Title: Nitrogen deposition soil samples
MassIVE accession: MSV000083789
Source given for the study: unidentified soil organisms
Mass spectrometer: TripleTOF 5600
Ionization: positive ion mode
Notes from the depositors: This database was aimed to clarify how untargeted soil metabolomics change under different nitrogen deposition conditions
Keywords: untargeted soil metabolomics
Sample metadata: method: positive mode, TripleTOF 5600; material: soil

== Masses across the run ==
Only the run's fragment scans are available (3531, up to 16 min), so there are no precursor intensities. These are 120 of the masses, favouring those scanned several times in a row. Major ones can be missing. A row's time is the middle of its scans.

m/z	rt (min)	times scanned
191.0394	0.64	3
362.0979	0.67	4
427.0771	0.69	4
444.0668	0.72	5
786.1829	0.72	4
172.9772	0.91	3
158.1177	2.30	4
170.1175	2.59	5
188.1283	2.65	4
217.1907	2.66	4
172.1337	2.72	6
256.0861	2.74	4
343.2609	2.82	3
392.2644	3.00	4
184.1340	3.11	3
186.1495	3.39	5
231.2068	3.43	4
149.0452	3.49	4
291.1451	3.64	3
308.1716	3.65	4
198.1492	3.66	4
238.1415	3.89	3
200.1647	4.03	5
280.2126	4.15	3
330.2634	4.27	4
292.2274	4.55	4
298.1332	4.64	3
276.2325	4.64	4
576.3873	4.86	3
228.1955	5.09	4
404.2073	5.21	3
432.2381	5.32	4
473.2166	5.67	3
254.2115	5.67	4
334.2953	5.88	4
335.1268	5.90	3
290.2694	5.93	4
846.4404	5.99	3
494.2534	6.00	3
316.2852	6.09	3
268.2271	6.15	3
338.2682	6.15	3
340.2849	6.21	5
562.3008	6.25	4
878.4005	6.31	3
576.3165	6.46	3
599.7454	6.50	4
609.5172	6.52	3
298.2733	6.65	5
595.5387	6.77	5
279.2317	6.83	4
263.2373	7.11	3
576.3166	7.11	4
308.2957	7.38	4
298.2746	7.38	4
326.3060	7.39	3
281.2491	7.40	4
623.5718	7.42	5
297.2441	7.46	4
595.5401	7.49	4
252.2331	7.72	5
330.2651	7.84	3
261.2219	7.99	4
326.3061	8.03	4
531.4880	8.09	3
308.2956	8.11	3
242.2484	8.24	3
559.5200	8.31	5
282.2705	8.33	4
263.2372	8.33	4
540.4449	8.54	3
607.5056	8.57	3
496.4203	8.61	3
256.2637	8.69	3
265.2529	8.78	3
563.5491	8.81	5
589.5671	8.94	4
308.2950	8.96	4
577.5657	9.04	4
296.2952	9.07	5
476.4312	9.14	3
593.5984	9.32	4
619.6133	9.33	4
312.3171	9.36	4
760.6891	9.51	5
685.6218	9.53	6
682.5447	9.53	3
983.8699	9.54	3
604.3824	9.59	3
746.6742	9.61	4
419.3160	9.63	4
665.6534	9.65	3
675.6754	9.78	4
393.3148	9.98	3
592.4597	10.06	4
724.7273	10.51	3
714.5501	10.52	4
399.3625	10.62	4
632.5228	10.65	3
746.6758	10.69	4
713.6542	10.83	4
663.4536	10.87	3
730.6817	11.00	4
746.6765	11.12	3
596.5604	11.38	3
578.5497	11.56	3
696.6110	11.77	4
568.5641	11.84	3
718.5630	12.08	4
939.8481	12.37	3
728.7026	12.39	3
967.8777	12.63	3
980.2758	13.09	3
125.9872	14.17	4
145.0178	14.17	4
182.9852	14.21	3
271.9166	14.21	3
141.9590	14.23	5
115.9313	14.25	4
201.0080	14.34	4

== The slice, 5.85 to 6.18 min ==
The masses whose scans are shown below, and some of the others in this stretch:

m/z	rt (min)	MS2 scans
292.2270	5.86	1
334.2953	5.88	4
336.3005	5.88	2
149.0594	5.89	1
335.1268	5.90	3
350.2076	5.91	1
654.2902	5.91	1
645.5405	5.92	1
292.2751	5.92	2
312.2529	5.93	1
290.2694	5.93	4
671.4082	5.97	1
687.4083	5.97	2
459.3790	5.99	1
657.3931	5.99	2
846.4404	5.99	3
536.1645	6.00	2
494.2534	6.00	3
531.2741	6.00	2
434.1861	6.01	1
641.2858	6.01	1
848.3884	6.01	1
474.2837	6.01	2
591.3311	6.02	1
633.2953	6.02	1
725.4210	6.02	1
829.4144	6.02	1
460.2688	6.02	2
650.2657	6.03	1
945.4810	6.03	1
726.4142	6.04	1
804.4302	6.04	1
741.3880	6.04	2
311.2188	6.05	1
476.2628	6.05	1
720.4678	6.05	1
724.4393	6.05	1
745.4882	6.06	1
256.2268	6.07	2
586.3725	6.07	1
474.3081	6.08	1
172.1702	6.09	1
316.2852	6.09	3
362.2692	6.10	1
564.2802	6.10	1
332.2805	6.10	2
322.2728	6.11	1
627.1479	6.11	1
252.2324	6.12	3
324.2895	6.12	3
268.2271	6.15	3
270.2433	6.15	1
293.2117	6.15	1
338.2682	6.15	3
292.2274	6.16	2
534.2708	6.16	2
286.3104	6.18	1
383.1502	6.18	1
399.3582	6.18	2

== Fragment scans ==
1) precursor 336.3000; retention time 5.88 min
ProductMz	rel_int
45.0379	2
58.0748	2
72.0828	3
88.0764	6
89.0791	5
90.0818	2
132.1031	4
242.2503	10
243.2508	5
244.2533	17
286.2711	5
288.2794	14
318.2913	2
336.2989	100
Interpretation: Neutral losses: H2O to 318.2913. Fragments with one fitting formula: 132.1031 C6H14NO2+, 88.0764 C4H10NO+.

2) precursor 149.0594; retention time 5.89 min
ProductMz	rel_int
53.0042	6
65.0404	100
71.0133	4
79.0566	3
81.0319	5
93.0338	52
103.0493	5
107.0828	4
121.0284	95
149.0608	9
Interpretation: Ion formula C9H9O2+; adduct and structure open. This scan alone may not settle the call.
Peak assignments:
- 93.0338 C6H5O+ loss of C3H4O
- 121.0284 C7H5O2+ loss of C2H4
- 149.0608 C9H9O2+ precursor
Structure candidates for C9H10O3 [M+H-H2O]+, most likely first:
- 4-ethoxybenzoic acid, CCOc1ccc(C(=O)O)cc1 6%
- 2-Ethoxybenzoic acid, CCOc1ccccc1C(=O)O 5%
- Ethyl salicylate, CCOC(=O)c1ccccc1O 3%
- not listed 86%

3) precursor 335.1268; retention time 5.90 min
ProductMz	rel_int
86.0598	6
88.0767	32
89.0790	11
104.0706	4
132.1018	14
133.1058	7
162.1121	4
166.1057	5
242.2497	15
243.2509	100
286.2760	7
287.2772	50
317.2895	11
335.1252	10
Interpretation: Ion formula C19H20NaO4+; adduct and structure open. This ion alone may not settle the call.

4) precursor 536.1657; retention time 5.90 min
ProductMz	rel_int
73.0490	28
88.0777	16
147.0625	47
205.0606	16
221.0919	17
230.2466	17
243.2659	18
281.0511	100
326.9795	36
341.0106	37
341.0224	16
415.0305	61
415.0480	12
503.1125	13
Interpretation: Reads as siloxane background ion. This scan alone may not settle the call.

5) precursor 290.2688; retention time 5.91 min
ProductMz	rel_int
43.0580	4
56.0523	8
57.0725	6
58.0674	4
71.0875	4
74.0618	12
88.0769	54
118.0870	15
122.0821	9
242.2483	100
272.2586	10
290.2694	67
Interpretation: Tentatively N,N-bis(2-hydroxyethyl)dodecan-1-amine oxide, CCCCCCCCCCCC[N+]([O-])(CCO)CCO or a related isomer (C16H35NO3, [M+H]+). Likely class: Organonitrogen compounds.
Peak assignments:
- 88.0769 C4H10NO+
- 118.0870 C5H12NO2+
- 122.0821 C4H12NO3+
- 242.2483 C15H32NO+ loss of CH4O2
- 272.2586 C16H34NO2+ loss of H2O
- 290.2694 C16H36NO3+ precursor

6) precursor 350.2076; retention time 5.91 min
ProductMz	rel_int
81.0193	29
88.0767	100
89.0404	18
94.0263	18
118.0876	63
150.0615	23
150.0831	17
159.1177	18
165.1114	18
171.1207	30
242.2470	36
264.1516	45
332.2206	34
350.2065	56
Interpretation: Formula candidates: C18H28N3O4+, score 0.08. Fragments with one fitting formula: 159.1177 C12H15+, 118.0876 C5H12NO2+, 88.0767 C4H10NO+.

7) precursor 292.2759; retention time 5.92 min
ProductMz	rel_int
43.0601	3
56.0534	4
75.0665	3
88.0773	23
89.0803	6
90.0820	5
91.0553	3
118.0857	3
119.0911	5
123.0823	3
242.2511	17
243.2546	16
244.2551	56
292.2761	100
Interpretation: Fragments with one fitting formula: 91.0553 C7H7+.

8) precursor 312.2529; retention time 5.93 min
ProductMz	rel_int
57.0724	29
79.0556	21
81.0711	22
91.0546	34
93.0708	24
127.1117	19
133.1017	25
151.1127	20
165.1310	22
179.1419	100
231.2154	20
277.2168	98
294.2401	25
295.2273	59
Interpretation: Ion formula C18H34NO3+; adduct and structure open.
Peak assignments:
- 79.0556 C6H7+
- 81.0711 C6H9+
- 91.0546 C7H7+
- 93.0708 C7H9+
- 127.1117 C8H15O+
- 133.1017 C10H13+
- 151.1127 C10H15O+
- 277.2168 C18H29O2+ loss of H2O + NH3
- 295.2273 C18H31O3+ loss of NH3

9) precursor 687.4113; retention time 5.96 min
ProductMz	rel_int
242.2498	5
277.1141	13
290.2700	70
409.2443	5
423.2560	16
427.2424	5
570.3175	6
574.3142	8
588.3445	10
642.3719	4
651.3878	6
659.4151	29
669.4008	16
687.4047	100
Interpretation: Formula candidates: C40H55N4O6+, score 0.18. Neutral losses: H2O to 669.4008, CO to 659.4151.

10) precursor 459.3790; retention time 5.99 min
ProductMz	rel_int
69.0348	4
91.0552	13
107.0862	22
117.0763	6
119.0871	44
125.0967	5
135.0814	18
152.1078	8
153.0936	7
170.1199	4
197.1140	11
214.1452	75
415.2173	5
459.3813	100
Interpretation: Formula candidates: C25H51N2O5+, score 0.45. Fragments with one fitting formula: 135.0814 C9H11O+, 119.0871 C9H11+, 107.0862 C8H11+, 91.0552 C7H7+, 69.0348 C4H5O+. Often a marker: 91.0552 (benzyl or tropylium); isomers are possible.

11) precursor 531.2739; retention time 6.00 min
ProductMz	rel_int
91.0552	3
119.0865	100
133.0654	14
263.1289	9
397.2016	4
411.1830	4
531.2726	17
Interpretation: Formula candidates: C33H39O6+, score 0.24. Fragments with one fitting formula: 119.0865 C9H11+.

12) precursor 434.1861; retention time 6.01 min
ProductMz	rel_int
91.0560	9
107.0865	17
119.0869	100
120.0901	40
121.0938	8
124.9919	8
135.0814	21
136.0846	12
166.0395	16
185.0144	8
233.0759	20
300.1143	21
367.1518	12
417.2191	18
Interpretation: Fragments with one fitting formula: 135.0814 C9H11O+, 119.0869 C9H11+, 107.0865 C8H11+.

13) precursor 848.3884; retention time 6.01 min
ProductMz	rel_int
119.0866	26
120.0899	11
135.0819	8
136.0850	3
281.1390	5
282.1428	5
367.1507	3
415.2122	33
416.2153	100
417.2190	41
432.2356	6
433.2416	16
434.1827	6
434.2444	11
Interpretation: Fragments with one fitting formula: 135.0819 C9H11O+, 119.0866 C9H11+.

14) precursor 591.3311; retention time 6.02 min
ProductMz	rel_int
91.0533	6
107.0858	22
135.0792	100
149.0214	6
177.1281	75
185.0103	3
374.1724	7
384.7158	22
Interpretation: Formula candidates: C34H48NaO7+, score 0.18. Fragments with one fitting formula: 107.0858 C8H11+.

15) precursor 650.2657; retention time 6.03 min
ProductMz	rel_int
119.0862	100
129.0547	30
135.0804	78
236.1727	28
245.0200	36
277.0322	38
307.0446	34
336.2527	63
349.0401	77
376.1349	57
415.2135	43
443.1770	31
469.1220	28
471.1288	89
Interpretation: Fragments with one fitting formula: 119.0862 C9H11+.

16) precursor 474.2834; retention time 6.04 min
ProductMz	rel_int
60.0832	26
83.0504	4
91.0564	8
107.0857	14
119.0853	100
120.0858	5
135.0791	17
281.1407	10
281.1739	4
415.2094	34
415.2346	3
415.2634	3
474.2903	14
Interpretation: Neutral losses: C3H9N to 415.2094. Fragments with one fitting formula: 107.0857 C8H11+.

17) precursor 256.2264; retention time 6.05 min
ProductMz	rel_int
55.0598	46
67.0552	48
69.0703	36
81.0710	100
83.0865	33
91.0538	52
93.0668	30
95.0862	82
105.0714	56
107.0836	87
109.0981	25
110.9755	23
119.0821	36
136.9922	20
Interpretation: Tentative composition C15H30NO2+. This scan alone may not settle the call.

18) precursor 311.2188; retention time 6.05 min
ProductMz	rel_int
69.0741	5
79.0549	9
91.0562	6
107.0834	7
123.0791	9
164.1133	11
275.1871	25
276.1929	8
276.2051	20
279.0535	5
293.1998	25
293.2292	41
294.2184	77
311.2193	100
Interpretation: Ion C16H32NaO4+, likely [M+Na]+ of C16H32O4; structure open. This ion alone may not settle the call.
Peak assignments:
- 79.0549 C6H7+
- 123.0791 C6H12NaO+
- 311.2193 C16H32NaO4+ precursor

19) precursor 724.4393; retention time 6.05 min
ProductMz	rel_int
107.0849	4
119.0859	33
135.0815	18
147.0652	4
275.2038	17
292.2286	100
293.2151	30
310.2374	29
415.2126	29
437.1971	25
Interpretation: Fragments with one fitting formula: 135.0815 C9H11O+, 119.0859 C9H11+.

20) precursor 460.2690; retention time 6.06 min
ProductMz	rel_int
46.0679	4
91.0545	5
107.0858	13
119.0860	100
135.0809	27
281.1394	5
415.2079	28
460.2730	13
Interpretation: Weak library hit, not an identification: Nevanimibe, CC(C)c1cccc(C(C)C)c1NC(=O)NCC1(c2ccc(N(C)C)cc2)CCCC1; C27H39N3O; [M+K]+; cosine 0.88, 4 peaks. Fragments with one fitting formula: 119.0860 C9H11+, 107.0858 C8H11+.

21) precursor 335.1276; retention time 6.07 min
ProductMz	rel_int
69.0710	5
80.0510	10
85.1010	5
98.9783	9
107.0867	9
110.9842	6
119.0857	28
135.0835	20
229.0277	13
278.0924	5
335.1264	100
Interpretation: Ion C19H20NaO4+, likely [M+Na]+ of C19H20O4; structure open. This ion alone may not settle the call.
Peak assignments:
- 69.0710 C5H9+
- 85.1010 C6H13+
- 107.0867 C8H11+
- 119.0857 C9H11+
- 335.1264 C19H20NaO4+ precursor

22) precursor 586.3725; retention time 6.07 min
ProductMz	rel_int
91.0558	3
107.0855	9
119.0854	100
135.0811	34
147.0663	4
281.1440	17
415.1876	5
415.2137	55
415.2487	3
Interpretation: Fragments with one fitting formula: 119.0854 C9H11+, 107.0855 C8H11+.

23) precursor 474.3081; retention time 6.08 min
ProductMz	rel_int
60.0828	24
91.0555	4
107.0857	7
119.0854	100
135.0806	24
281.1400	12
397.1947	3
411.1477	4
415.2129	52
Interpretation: Fragments with one fitting formula: 119.0854 C9H11+, 107.0857 C8H11+.

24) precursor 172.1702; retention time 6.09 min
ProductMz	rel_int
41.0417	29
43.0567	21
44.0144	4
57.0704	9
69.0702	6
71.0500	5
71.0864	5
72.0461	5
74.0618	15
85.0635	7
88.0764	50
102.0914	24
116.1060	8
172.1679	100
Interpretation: Fragments with one fitting formula: 88.0764 C4H10NO+, 71.0864 C5H11+, 71.0500 C4H7O+, 69.0702 C5H9+, 57.0704 C4H9+.

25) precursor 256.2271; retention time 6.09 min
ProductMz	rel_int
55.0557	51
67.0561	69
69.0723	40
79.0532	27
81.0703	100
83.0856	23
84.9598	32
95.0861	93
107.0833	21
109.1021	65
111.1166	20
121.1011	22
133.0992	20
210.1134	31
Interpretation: Fragments with one fitting formula: 111.1166 C8H15+, 109.1021 C8H13+, 95.0861 C7H11+, 83.0856 C6H11+, 81.0703 C6H9+.

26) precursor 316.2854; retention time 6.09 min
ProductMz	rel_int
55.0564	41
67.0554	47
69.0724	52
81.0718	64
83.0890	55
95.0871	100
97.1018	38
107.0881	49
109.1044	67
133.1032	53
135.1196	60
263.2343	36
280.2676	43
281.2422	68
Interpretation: Tentative composition C18H38NO3+. Some main peaks are unassigned, so the spectrum may be mixed.

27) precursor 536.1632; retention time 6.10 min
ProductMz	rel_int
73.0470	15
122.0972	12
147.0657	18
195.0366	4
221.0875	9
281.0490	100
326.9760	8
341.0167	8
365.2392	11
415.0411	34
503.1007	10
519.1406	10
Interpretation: Reads as siloxane background ion.

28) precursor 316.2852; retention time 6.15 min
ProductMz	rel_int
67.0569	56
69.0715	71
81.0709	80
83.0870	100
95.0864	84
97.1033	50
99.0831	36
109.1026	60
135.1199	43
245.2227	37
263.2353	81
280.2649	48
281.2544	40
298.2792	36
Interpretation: Ion formula C18H38NO3+; adduct and structure open. This scan alone may not settle the call.

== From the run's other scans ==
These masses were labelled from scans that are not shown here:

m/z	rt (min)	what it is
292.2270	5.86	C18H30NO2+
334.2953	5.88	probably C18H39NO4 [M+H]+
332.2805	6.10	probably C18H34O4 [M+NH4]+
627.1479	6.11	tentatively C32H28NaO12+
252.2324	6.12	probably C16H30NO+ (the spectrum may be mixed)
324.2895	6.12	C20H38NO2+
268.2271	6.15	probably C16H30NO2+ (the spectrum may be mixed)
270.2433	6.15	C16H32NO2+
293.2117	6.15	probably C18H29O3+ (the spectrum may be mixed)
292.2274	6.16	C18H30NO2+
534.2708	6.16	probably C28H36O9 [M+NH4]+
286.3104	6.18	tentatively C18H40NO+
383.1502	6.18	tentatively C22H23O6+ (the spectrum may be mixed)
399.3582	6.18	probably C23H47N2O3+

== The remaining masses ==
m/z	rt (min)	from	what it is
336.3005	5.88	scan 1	not assigned
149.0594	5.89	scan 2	probably C9H9O2+
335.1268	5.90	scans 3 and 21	probably C19H20O4 [M+Na]+
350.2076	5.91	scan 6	not assigned
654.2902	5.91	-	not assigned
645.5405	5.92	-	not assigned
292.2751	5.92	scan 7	not assigned
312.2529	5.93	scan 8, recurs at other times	C18H34NO3+ (perhaps background, or a peak's tail)
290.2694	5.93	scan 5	tentatively N,N-bis(2-hydroxyethyl)dodecan-1-amine oxide or an isomer, C16H35NO3 [M+H]+, usually a lab contaminant
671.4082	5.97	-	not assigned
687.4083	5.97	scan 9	not assigned
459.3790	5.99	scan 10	not assigned
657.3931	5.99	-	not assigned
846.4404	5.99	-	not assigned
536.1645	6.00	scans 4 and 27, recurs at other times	probably a siloxane background ion (perhaps background, or a peak's tail)
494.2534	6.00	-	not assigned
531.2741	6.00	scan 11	not assigned
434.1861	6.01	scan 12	not assigned
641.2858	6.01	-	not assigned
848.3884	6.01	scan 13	not assigned
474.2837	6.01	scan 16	not assigned
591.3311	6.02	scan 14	not assigned
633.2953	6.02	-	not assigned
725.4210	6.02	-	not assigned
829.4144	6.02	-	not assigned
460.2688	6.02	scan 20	not assigned
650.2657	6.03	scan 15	not assigned
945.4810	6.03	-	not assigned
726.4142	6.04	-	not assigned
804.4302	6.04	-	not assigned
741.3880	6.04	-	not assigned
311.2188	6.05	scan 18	probably C16H32O4 [M+Na]+
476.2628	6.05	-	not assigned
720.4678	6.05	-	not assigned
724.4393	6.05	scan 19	not assigned
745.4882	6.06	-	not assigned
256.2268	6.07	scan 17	tentatively C15H30NO2+
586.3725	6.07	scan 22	not assigned
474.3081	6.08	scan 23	not assigned
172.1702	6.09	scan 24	not assigned
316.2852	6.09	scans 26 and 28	tentatively C18H38NO3+ (the spectrum may be mixed)
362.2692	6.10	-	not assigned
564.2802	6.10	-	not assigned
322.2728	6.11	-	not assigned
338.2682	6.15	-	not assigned